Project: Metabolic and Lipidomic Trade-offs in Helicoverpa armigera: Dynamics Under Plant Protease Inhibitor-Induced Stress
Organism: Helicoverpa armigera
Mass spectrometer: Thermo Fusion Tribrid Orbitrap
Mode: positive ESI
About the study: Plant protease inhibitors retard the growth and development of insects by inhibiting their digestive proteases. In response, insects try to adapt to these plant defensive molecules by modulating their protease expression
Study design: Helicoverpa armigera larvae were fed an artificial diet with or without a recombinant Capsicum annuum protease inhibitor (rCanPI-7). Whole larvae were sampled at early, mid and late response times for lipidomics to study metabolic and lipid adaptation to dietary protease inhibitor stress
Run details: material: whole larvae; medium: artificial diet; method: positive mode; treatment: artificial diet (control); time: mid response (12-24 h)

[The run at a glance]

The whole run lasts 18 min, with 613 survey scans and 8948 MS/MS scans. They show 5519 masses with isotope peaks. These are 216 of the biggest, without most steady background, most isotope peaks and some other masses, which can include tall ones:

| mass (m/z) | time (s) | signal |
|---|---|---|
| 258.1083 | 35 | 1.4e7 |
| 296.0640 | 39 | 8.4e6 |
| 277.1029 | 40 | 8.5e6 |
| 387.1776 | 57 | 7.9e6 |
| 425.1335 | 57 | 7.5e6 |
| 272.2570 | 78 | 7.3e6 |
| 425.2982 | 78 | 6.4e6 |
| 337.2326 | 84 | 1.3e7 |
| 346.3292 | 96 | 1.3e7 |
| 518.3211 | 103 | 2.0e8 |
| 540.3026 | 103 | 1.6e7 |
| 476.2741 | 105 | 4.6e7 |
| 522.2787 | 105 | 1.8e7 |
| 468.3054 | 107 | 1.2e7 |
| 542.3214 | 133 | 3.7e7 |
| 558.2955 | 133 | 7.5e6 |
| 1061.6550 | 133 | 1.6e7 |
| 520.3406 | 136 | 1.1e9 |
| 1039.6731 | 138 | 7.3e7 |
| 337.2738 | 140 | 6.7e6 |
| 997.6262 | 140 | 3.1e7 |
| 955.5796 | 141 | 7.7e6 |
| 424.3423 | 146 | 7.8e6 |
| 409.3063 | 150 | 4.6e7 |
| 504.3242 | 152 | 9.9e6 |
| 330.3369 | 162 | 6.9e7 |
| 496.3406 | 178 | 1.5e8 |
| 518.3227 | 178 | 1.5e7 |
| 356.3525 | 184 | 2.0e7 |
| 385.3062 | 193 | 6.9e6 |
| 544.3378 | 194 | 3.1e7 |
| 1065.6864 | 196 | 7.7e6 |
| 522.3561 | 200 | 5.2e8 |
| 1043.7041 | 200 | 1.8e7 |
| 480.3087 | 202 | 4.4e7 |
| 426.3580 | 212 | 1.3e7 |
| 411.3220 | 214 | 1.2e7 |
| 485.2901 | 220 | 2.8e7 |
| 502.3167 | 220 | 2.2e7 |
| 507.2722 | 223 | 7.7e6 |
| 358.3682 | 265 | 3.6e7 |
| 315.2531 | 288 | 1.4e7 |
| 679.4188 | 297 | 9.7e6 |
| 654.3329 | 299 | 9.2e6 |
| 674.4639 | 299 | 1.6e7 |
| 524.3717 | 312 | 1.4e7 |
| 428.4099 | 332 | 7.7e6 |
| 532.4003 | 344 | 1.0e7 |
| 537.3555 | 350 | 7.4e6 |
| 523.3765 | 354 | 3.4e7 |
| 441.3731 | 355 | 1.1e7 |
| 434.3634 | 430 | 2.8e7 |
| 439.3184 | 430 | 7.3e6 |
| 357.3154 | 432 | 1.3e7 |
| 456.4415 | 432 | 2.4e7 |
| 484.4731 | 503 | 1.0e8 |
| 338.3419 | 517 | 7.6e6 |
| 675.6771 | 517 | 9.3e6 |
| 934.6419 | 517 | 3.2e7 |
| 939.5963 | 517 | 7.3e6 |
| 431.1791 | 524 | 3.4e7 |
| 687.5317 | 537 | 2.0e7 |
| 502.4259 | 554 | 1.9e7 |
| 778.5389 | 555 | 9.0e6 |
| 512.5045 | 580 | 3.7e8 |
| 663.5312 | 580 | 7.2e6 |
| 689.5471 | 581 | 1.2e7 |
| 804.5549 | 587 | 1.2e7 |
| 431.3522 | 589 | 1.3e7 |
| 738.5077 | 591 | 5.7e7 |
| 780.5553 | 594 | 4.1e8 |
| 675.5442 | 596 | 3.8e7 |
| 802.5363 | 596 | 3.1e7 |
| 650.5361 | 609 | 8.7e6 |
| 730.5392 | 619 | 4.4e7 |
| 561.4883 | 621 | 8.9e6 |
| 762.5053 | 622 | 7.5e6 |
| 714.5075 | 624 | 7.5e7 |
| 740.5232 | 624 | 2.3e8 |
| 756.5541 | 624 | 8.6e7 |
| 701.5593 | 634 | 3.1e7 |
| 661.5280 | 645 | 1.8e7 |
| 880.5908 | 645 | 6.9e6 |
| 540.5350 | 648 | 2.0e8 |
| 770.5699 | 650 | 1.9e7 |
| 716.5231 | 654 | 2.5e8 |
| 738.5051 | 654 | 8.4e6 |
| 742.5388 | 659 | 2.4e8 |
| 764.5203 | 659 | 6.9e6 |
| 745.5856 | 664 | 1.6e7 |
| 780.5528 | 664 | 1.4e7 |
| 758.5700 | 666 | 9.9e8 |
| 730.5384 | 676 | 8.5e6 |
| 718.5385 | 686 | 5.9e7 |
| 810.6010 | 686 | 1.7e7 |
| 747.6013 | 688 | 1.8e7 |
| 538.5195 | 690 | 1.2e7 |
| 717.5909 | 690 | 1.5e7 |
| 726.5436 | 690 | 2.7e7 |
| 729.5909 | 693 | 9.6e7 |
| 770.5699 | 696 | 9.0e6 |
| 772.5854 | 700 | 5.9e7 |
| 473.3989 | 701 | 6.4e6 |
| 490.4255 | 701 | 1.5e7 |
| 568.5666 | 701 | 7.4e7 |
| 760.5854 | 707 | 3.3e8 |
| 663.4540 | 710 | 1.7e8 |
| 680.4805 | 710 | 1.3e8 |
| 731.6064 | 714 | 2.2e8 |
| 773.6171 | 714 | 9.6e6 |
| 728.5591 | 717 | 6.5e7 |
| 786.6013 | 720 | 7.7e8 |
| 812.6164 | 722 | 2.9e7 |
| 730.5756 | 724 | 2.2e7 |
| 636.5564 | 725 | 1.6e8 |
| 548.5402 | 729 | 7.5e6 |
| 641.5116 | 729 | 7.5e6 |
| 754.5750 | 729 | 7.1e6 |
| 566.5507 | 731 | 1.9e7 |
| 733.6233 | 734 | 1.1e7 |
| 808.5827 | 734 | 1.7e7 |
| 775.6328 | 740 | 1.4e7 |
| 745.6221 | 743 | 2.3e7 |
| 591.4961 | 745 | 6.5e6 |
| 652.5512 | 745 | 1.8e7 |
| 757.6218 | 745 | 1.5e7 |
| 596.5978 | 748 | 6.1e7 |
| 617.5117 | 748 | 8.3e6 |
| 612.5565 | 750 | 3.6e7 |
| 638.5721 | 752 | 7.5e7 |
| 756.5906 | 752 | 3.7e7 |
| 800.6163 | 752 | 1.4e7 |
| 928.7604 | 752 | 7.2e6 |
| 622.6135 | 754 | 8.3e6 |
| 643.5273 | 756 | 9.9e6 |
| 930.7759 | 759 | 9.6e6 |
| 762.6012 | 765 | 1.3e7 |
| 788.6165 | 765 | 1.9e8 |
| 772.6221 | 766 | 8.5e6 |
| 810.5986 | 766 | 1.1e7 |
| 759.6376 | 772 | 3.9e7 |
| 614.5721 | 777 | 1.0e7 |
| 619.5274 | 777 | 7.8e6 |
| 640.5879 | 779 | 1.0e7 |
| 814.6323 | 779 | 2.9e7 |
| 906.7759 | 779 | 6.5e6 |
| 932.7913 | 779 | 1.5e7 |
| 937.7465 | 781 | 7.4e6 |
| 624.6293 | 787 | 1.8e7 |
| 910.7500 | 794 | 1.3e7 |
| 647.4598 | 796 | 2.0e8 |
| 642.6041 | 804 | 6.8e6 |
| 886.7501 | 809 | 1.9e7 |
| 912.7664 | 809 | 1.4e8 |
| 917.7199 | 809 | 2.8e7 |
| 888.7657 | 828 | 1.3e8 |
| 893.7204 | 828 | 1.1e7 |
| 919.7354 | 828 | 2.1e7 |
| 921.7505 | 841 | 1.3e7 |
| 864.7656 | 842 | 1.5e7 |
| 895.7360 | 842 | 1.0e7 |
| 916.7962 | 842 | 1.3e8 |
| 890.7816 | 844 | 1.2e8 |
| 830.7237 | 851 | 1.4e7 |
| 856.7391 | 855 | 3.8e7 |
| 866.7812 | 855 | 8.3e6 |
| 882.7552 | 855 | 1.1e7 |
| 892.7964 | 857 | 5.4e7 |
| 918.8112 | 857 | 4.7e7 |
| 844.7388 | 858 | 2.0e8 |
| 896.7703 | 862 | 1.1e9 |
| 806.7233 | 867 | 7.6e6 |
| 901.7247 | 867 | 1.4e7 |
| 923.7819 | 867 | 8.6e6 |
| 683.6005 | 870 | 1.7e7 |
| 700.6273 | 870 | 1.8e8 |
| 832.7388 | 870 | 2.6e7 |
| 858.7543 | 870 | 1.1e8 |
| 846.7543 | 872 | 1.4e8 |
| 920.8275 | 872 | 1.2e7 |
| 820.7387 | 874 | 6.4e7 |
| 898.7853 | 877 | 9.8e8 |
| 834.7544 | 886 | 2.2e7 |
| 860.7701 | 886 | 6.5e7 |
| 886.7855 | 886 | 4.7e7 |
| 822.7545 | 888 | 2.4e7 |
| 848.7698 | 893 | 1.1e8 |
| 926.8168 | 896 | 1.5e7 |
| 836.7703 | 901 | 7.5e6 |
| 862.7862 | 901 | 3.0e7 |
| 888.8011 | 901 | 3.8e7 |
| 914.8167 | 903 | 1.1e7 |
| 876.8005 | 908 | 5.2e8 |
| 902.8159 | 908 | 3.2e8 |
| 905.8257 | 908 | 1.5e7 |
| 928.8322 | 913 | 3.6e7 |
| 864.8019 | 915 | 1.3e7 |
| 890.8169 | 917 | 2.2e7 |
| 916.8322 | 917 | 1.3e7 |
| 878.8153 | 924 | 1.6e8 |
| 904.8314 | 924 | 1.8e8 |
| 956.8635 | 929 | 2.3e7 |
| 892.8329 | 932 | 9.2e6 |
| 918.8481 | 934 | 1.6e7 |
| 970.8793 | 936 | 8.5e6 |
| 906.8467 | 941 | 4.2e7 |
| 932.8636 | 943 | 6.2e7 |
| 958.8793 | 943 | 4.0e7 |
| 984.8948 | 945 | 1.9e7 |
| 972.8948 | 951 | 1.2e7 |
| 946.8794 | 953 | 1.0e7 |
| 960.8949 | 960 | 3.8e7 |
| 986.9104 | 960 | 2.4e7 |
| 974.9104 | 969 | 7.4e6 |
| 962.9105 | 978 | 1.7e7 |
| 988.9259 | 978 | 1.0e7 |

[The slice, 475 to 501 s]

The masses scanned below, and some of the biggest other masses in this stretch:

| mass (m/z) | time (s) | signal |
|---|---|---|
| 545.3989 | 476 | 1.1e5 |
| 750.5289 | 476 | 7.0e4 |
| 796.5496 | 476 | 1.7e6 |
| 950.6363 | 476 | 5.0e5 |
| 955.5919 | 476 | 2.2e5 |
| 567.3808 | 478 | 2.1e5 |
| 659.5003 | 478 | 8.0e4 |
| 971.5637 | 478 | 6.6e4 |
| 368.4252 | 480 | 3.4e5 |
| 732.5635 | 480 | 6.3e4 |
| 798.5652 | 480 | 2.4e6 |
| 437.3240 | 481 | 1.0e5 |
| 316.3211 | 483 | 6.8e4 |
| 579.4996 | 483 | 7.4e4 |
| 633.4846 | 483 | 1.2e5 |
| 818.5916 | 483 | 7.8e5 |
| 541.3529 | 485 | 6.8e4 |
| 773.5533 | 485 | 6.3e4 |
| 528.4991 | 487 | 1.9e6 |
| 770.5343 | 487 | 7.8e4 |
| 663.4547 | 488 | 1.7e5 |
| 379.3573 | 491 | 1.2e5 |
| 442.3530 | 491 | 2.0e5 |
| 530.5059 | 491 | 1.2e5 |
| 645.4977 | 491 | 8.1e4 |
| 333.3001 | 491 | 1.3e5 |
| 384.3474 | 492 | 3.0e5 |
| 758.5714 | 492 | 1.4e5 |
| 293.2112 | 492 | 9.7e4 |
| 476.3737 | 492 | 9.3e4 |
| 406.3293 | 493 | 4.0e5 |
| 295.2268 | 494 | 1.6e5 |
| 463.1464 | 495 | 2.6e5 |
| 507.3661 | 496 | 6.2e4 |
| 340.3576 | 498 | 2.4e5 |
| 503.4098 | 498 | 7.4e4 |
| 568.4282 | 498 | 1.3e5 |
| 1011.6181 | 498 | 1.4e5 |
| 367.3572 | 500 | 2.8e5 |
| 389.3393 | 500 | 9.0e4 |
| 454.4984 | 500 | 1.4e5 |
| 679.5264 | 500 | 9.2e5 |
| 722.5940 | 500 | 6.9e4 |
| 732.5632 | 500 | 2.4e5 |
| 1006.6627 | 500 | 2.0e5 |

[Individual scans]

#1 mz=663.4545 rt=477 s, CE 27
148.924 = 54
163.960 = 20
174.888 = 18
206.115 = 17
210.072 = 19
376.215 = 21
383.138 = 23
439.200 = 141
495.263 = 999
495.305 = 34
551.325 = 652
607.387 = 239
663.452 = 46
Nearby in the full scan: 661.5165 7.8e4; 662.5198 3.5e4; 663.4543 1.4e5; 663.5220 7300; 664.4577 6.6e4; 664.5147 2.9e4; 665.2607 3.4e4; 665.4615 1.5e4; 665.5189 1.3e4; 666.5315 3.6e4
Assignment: [M+H]+ of Tris(2,4-di-tert-butylphenyl)phosphate (C42H63O4P); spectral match. CC(C)(C)c1ccc(OP(=O)(Oc2ccc(C(C)(C)C)cc2C(C)(C)C)Oc2ccc(C(C)(C)C)cc2C(C)(C)C)c(C(C)(C)C)c1.
Fragment ions: 663.452 C42H64O4P+ (precursor); 607.387 C38H56O4P+; 551.325 C34H48O4P+; 495.263 C30H40O4P+; 439.200 C26H32O4P+; 383.138 C22H24O4P+

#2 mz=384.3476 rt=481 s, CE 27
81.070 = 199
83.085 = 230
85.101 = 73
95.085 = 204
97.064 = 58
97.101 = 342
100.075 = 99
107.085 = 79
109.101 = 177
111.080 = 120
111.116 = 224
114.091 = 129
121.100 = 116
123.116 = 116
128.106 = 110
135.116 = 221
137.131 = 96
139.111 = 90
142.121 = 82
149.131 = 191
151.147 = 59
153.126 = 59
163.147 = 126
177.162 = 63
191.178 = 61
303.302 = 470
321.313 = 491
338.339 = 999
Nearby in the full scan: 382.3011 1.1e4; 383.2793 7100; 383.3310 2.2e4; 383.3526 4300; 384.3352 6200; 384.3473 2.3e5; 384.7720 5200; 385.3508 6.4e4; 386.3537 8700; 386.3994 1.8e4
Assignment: Ion C23H46NO3+, likely [M+H]+ of C23H45NO3; structure open. Confidence 0.93.
Chance of each structure for C23H45NO3 [M+H]+: 23-amino-23-oxotricosanoic acid, NC(=O)CCCCCCCCCCCCCCCCCCCCCC(=O)O: 13%; none of these: 87%
Fragment ions: 338.339 C22H44NO+; 321.313 C22H41O+; 303.302 C22H39+; 191.178 C14H23+; 177.162 C13H21+; 163.147 C12H19+; 153.126 C10H17O+; 151.147 C11H19+; 149.131 C11H17+; 142.121 C8H16NO+; 139.111 C9H15O+; 137.131 C10H17+; 135.116 C10H15+; 128.106 C7H14NO+; 123.116 C9H15+; 121.100 C9H13+; 114.091 C6H12NO+; 111.116 C8H15+; 111.080 C7H11O+; 109.101 C8H13+; 107.085 C8H11+; 100.075 C5H10NO+; 97.101 C7H13+; 97.064 C6H9O+; 95.085 C7H11+; 85.101 C6H13+; 83.085 C6H11+; 81.070 C6H9+

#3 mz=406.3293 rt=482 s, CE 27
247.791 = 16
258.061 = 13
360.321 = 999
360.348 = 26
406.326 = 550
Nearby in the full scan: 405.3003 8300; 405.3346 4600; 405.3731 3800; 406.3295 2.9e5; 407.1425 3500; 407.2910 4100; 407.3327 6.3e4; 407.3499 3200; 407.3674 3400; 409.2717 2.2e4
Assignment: Composition C23H45NNaO3+; not identified further. Confidence 0.92.
Chance of each structure for C23H45NO3 [M+Na]+: Serinolamide A, CCCCCCCCCCCCCC=CCCC(=O)N(C)C(CO)COC: 24%; 11-(dodecanoylamino)undecanoic acid, CCCCCCCCCCCC(=O)NCCCCCCCCCCC(=O)O: 4%; none of these: 72%
Fragment ions: 406.326 C23H45NNaO3+ (precursor); 360.321 C22H43NNaO+

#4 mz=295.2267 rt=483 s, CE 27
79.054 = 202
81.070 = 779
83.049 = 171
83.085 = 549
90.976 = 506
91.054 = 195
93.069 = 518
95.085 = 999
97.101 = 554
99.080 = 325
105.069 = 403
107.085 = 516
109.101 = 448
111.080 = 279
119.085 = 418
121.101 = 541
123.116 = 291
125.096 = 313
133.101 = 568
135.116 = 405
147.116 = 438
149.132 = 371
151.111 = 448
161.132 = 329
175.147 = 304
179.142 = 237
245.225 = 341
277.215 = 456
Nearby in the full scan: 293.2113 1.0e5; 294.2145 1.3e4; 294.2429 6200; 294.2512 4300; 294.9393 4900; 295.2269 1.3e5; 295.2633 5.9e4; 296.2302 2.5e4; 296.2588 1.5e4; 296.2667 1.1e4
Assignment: Composition C18H31O3+; not identified further. Confidence 0.99.
Fragment ions: 277.215 C18H29O2+; 179.142 C12H19O+; 175.147 C13H19+; 161.132 C12H17+; 151.111 C10H15O+; 149.132 C11H17+; 147.116 C11H15+; 135.116 C10H15+; 133.101 C10H13+; 125.096 C8H13O+; 123.116 C9H15+; 121.101 C9H13+; 119.085 C9H11+; 111.080 C7H11O+; 109.101 C8H13+; 107.085 C8H11+; 105.069 C8H9+; 99.080 C6H11O+; 97.101 C7H13+; 95.085 C7H11+; 93.069 C7H9+; 91.054 C7H7+; 83.085 C6H11+; 83.049 C5H7O+; 81.070 C6H9+; 79.054 C6H7+

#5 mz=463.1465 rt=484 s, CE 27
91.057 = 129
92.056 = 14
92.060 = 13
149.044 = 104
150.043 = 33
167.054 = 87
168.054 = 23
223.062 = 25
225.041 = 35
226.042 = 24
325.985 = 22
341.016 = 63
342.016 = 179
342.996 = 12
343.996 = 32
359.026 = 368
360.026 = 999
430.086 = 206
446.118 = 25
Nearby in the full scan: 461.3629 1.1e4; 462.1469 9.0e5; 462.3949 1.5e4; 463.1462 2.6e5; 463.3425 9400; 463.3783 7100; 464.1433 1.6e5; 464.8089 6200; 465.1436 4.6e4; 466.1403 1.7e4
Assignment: Reads as siloxane background ion. Confidence 0.95.

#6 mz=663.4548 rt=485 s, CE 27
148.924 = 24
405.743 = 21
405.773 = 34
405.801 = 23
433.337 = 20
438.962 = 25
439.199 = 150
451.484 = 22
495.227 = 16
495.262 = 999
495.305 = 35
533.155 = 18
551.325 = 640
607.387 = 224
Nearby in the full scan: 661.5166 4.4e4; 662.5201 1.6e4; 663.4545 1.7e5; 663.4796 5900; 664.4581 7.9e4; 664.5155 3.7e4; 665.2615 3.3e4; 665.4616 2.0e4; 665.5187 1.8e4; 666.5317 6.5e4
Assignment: Likely Tris(2,4-di-tert-butylphenyl)phosphate, CC(C)(C)c1ccc(OP(=O)(Oc2ccc(C(C)(C)C)cc2C(C)(C)C)Oc2ccc(C(C)(C)C)cc2C(C)(C)C)c(C(C)(C)C)c1 or a close isomer (C42H63O4P, [M+H]+). Confidence 0.75. Class: Organic phosphoric acids and derivatives.
Chance of each structure for C42H63O4P [M+H]+: Tris(2,4-di-tert-butylphenyl)phosphate, CC(C)(C)c1ccc(OP(=O)(Oc2ccc(C(C)(C)C)cc2C(C)(C)C)Oc2ccc(C(C)(C)C)cc2C(C)(C)C)c(C(C)(C)C)c1: 40%; tris(3,5-ditert-butylphenyl) phosphate, CC(C)(C)c1cc(OP(=O)(Oc2cc(C(C)(C)C)cc(C(C)(C)C)c2)Oc2cc(C(C)(C)C)cc(C(C)(C)C)c2)cc(C(C)(C)C)c1: 4%; none of these: 56%
Fragment ions: 607.387 C38H56O4P+; 551.325 C34H48O4P+; 495.262 C30H40O4P+; 439.199 C26H32O4P+

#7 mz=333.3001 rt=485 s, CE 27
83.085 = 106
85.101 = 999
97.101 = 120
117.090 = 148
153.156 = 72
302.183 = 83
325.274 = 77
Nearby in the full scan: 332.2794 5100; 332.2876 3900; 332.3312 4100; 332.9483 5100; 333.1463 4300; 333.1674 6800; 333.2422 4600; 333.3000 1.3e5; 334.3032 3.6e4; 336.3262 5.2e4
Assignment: Ion C19H41O4+, likely [M+H]+ of C19H40O4; structure open. Confidence 0.76.
Chance of each structure for C19H40O4 [M+H]+: 1-[1-(1-decoxypropan-2-yloxy)propan-2-yloxy]propan-2-ol, CCCCCCCCCCOCC(C)OCC(C)OCC(C)O: 7%; 2-[2-(2-tridecoxyethoxy)ethoxy]ethanol, CCCCCCCCCCCCCOCCOCCOCCO: 3%; none of these: 90%
Fragment ions: 117.090 C6H13O2+; 97.101 C7H13+; 85.101 C6H13+; 83.085 C6H11+

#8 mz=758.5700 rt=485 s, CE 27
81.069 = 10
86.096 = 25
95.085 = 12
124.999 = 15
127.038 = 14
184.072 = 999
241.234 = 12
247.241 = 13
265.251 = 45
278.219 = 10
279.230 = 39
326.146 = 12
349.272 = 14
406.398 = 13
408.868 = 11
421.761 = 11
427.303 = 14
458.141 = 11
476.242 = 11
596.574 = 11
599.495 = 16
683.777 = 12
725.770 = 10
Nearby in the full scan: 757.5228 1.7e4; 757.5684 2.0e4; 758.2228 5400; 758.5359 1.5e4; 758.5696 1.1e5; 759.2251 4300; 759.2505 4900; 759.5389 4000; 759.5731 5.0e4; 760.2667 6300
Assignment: phosphatidylcholine; PC 34:2; C42H80NO8P; [M+H]+.
Fragment ions: 265.251 C18H33O+; 184.072 C5H15NO4P+

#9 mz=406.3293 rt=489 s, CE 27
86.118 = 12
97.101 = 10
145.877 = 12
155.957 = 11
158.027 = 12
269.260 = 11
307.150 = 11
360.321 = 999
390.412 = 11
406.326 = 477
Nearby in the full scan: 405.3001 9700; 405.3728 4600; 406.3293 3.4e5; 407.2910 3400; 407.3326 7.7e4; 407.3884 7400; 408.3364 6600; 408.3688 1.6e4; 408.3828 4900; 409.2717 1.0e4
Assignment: Tentative composition C23H45NNaO3+. Confidence 0.66.
Fragment ions: 406.326 C23H45NNaO3+ (precursor); 360.321 C22H43NNaO+

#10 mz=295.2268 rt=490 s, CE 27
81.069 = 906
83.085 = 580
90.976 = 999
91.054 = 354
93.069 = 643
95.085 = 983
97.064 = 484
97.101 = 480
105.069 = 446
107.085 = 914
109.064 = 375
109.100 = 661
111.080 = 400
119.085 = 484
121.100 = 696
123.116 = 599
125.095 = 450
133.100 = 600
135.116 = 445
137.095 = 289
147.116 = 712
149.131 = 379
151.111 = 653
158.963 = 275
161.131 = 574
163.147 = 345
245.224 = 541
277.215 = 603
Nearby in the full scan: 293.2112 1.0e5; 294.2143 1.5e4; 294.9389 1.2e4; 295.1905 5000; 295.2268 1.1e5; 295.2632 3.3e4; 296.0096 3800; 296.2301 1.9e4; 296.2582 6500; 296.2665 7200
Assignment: Ion C18H31O3+, likely [M+H]+ of C18H30O3; structure open. Confidence 0.79.
Fragment ions: 277.215 C18H29O2+; 163.147 C12H19+; 161.131 C12H17+; 151.111 C10H15O+; 149.131 C11H17+; 147.116 C11H15+; 137.095 C9H13O+; 135.116 C10H15+; 133.100 C10H13+; 125.095 C8H13O+; 123.116 C9H15+; 121.100 C9H13+; 119.085 C9H11+; 111.080 C7H11O+; 109.100 C8H13+; 109.064 C7H9O+; 107.085 C8H11+; 105.069 C8H9+; 97.101 C7H13+; 97.064 C6H9O+; 95.085 C7H11+; 93.069 C7H9+; 91.054 C7H7+; 83.085 C6H11+; 81.069 C6H9+

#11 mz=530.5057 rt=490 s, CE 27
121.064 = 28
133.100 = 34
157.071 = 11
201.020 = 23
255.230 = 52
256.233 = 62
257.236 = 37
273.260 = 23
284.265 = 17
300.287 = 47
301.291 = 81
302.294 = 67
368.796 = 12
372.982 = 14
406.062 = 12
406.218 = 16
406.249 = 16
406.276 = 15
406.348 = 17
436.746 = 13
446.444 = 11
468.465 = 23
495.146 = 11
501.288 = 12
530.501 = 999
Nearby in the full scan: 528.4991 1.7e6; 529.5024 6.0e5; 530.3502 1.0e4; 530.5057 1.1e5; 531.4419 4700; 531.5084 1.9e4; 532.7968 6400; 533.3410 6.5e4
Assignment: Tentative composition C32H66NO4+. What was isolated is the M+2 isotope of that ion.

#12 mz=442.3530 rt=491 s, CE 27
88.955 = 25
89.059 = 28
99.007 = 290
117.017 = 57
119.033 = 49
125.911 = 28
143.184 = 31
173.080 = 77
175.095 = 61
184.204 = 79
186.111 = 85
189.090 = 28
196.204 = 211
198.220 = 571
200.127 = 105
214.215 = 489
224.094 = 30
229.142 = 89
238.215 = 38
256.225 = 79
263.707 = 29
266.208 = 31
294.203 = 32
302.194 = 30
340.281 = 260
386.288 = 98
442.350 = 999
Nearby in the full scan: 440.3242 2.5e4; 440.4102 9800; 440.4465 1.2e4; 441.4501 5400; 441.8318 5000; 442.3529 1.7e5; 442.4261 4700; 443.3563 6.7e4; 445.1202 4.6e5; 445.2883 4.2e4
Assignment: Tentative composition C25H48NO5+. Confidence 0.62.
Fragment ions: 442.350 C25H48NO5+ (precursor); 386.288 C21H40NO5+; 302.194 C15H28NO5+; 256.225 C15H30NO2+; 238.215 C15H28NO+; 229.142 C12H21O4+; 214.215 C13H28NO+; 200.127 C10H18NO3+; 198.220 C13H28N+; 196.204 C13H26N+; 189.090 C12H13O2+; 186.111 C9H16NO3+; 184.204 C12H26N+; 175.095 C8H15O4+; 173.080 C8H13O4+; 119.033 C4H7O4+; 117.017 C4H5O4+; 99.007 C4H3O3+

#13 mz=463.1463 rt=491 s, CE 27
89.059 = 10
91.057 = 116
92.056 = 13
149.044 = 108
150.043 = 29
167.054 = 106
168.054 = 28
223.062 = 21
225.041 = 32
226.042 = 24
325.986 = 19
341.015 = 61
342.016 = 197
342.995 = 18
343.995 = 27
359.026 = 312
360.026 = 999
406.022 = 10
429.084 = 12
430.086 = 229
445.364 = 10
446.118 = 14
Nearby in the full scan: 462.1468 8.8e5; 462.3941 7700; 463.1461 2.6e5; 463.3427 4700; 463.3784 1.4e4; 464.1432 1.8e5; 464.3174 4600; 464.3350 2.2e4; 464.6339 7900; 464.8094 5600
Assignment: Reads as siloxane background ion. Confidence 0.95.

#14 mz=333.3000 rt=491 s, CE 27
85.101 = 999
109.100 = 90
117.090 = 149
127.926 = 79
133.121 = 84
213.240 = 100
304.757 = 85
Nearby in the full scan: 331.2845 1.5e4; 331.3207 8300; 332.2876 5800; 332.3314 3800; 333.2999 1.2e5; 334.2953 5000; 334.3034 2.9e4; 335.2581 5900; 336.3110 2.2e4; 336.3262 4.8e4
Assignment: Tentative composition C19H41O4+. Confidence 0.75.
Chance of each structure for C19H40O4 [M+H]+: 2-[2-[2-(2-propylheptoxy)propoxy]propoxy]propan-1-ol, CCCCCC(CCC)COC(C)COC(C)COC(C)CO: 11%; 3,3-bis(2,3-dimethylbutan-2-ylperoxy)heptane, CCCCC(CC)(OOC(C)(C)C(C)C)OOC(C)(C)C(C)C: 5%; 2,2-bis(2,3-dimethylbutan-2-ylperoxy)heptane, CCCCCC(C)(OOC(C)(C)C(C)C)OOC(C)(C)C(C)C: 4%; none of these: 80%
Fragment ions: 133.121 C7H17O2+; 117.090 C6H13O2+; 109.100 C8H13+; 85.101 C6H13+

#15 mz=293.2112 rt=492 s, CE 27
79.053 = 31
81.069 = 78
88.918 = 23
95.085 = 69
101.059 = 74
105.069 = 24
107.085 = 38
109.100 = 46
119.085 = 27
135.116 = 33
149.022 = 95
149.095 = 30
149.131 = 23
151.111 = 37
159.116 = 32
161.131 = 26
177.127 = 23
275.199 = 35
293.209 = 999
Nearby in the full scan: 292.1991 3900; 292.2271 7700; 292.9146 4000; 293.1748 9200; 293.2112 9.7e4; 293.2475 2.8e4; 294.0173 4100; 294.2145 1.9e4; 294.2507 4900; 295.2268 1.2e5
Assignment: Composition C18H29O3+; not identified further. Confidence 0.99.
Fragment ions: 293.209 C18H29O3+ (precursor); 275.199 C18H27O2+; 177.127 C12H17O+; 159.116 C12H15+; 151.111 C10H15O+; 149.131 C11H17+; 149.095 C10H13O+; 135.116 C10H15+; 119.085 C9H11+; 109.100 C8H13+; 107.085 C8H11+; 105.069 C8H9+; 101.059 C5H9O2+; 95.085 C7H11+; 81.069 C6H9+; 79.053 C6H7+

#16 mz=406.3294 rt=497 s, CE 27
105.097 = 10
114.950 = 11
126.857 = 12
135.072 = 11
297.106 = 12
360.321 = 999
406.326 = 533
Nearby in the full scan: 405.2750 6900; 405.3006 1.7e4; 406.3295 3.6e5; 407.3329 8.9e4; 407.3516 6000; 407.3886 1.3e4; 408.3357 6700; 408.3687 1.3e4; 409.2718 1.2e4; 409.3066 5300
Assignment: Tentative composition C23H45NNaO3+. Confidence 0.86.
Chance of each structure for C23H45NO3 [M+Na]+: Serinolamide A, CCCCCCCCCCCCCC=CCCC(=O)N(C)C(CO)COC: 15%; 11-(dodecanoylamino)undecanoic acid, CCCCCCCCCCCC(=O)NCCCCCCCCCCC(=O)O: 4%; none of these: 81%
Fragment ions: 406.326 C23H45NNaO3+ (precursor); 360.321 C22H43NNaO+

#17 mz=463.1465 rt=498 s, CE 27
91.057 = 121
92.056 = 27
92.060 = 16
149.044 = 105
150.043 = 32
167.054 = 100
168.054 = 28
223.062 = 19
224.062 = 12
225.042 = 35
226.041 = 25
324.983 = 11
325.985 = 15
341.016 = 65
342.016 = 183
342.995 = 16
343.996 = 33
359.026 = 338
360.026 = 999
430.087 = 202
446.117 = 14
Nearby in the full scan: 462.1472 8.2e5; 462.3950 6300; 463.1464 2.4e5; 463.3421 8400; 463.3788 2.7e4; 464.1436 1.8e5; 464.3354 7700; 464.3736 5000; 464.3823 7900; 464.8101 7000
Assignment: Reads as siloxane background ion. Confidence 0.95.

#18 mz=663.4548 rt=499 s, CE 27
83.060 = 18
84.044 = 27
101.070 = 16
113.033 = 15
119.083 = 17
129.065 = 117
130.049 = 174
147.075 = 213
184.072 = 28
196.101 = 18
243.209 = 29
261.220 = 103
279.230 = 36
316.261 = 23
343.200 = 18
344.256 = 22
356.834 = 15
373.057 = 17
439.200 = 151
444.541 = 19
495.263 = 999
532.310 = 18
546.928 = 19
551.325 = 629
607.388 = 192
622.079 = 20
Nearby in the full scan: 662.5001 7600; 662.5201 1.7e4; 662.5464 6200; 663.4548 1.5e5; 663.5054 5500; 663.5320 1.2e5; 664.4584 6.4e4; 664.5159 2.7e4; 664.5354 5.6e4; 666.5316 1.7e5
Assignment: Likely Tris(2,4-di-tert-butylphenyl)phosphate, CC(C)(C)c1ccc(OP(=O)(Oc2ccc(C(C)(C)C)cc2C(C)(C)C)Oc2ccc(C(C)(C)C)cc2C(C)(C)C)c(C(C)(C)C)c1 or a close isomer (C42H63O4P, [M+H]+). Confidence 0.72.
Chance of each structure for C42H63O4P [M+H]+: Tris(2,4-di-tert-butylphenyl)phosphate, CC(C)(C)c1ccc(OP(=O)(Oc2ccc(C(C)(C)C)cc2C(C)(C)C)Oc2ccc(C(C)(C)C)cc2C(C)(C)C)c(C(C)(C)C)c1: 38%; tris(3,5-ditert-butylphenyl) phosphate, CC(C)(C)c1cc(OP(=O)(Oc2cc(C(C)(C)C)cc(C(C)(C)C)c2)Oc2cc(C(C)(C)C)cc(C(C)(C)C)c2)cc(C(C)(C)C)c1: 4%; none of these: 58%
Fragment ions: 607.388 C38H56O4P+; 551.325 C34H48O4P+; 495.263 C30H40O4P+; 439.200 C26H32O4P+; 261.220 C18H29O+

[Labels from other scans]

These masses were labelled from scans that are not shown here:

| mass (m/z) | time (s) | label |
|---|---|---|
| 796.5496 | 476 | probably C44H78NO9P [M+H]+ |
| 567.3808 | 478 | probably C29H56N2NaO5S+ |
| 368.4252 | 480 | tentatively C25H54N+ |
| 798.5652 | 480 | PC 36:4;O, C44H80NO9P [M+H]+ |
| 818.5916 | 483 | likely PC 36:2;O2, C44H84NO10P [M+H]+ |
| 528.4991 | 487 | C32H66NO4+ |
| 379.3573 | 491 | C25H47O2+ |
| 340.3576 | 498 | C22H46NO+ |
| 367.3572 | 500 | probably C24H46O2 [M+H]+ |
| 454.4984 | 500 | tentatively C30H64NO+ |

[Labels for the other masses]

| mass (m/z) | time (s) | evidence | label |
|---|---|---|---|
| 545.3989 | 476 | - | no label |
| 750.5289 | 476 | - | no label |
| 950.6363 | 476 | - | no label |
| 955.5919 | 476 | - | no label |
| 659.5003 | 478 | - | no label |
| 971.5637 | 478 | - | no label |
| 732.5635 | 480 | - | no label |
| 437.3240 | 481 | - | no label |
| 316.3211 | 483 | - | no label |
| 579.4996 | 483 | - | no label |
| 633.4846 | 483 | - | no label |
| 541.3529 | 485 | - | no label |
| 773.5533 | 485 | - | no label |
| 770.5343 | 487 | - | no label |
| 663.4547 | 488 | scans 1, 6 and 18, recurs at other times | putatively Tris(2,4-di-tert-butylphenyl)phosphate, C42H63O4P [M+H]+, usually a lab contaminant (perhaps background, or a peak's tail) |
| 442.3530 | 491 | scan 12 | tentatively C25H48NO5+ |
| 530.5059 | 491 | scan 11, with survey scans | probably an isotope peak of 528.4991 |
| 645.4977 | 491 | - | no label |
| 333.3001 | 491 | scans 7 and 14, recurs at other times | probably C19H40O4 [M+H]+ (perhaps background, or a peak's tail) |
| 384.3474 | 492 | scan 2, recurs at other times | probably C23H45NO3 [M+H]+ (perhaps background, or a peak's tail) |
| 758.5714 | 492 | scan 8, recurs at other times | PC 34:2, C42H80NO8P [M+H]+ (perhaps background, or a peak's tail) |
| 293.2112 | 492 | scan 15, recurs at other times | C18H29O3+ (perhaps background, or a peak's tail) |
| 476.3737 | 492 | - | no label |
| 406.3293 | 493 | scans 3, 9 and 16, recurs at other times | C23H45NNaO3+ (perhaps background, or a peak's tail) |
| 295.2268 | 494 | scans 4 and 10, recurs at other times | probably C18H30O3 [M+H]+ (perhaps background, or a peak's tail) |
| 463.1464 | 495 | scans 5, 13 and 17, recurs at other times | probably a siloxane background ion (perhaps background, or a peak's tail) |
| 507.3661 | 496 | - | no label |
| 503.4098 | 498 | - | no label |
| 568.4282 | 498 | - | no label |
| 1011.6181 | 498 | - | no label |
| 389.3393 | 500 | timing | probably [M+Na]+ of the molecule that gives 367.3572 (C24H46O2) |
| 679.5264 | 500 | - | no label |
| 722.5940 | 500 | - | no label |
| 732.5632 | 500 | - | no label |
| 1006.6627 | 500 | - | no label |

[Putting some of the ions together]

- At 500 s, 2 masses probably come from one molecule, C24H46O2: 367.3572 [M+H]+ and 389.3393 [M+Na]+.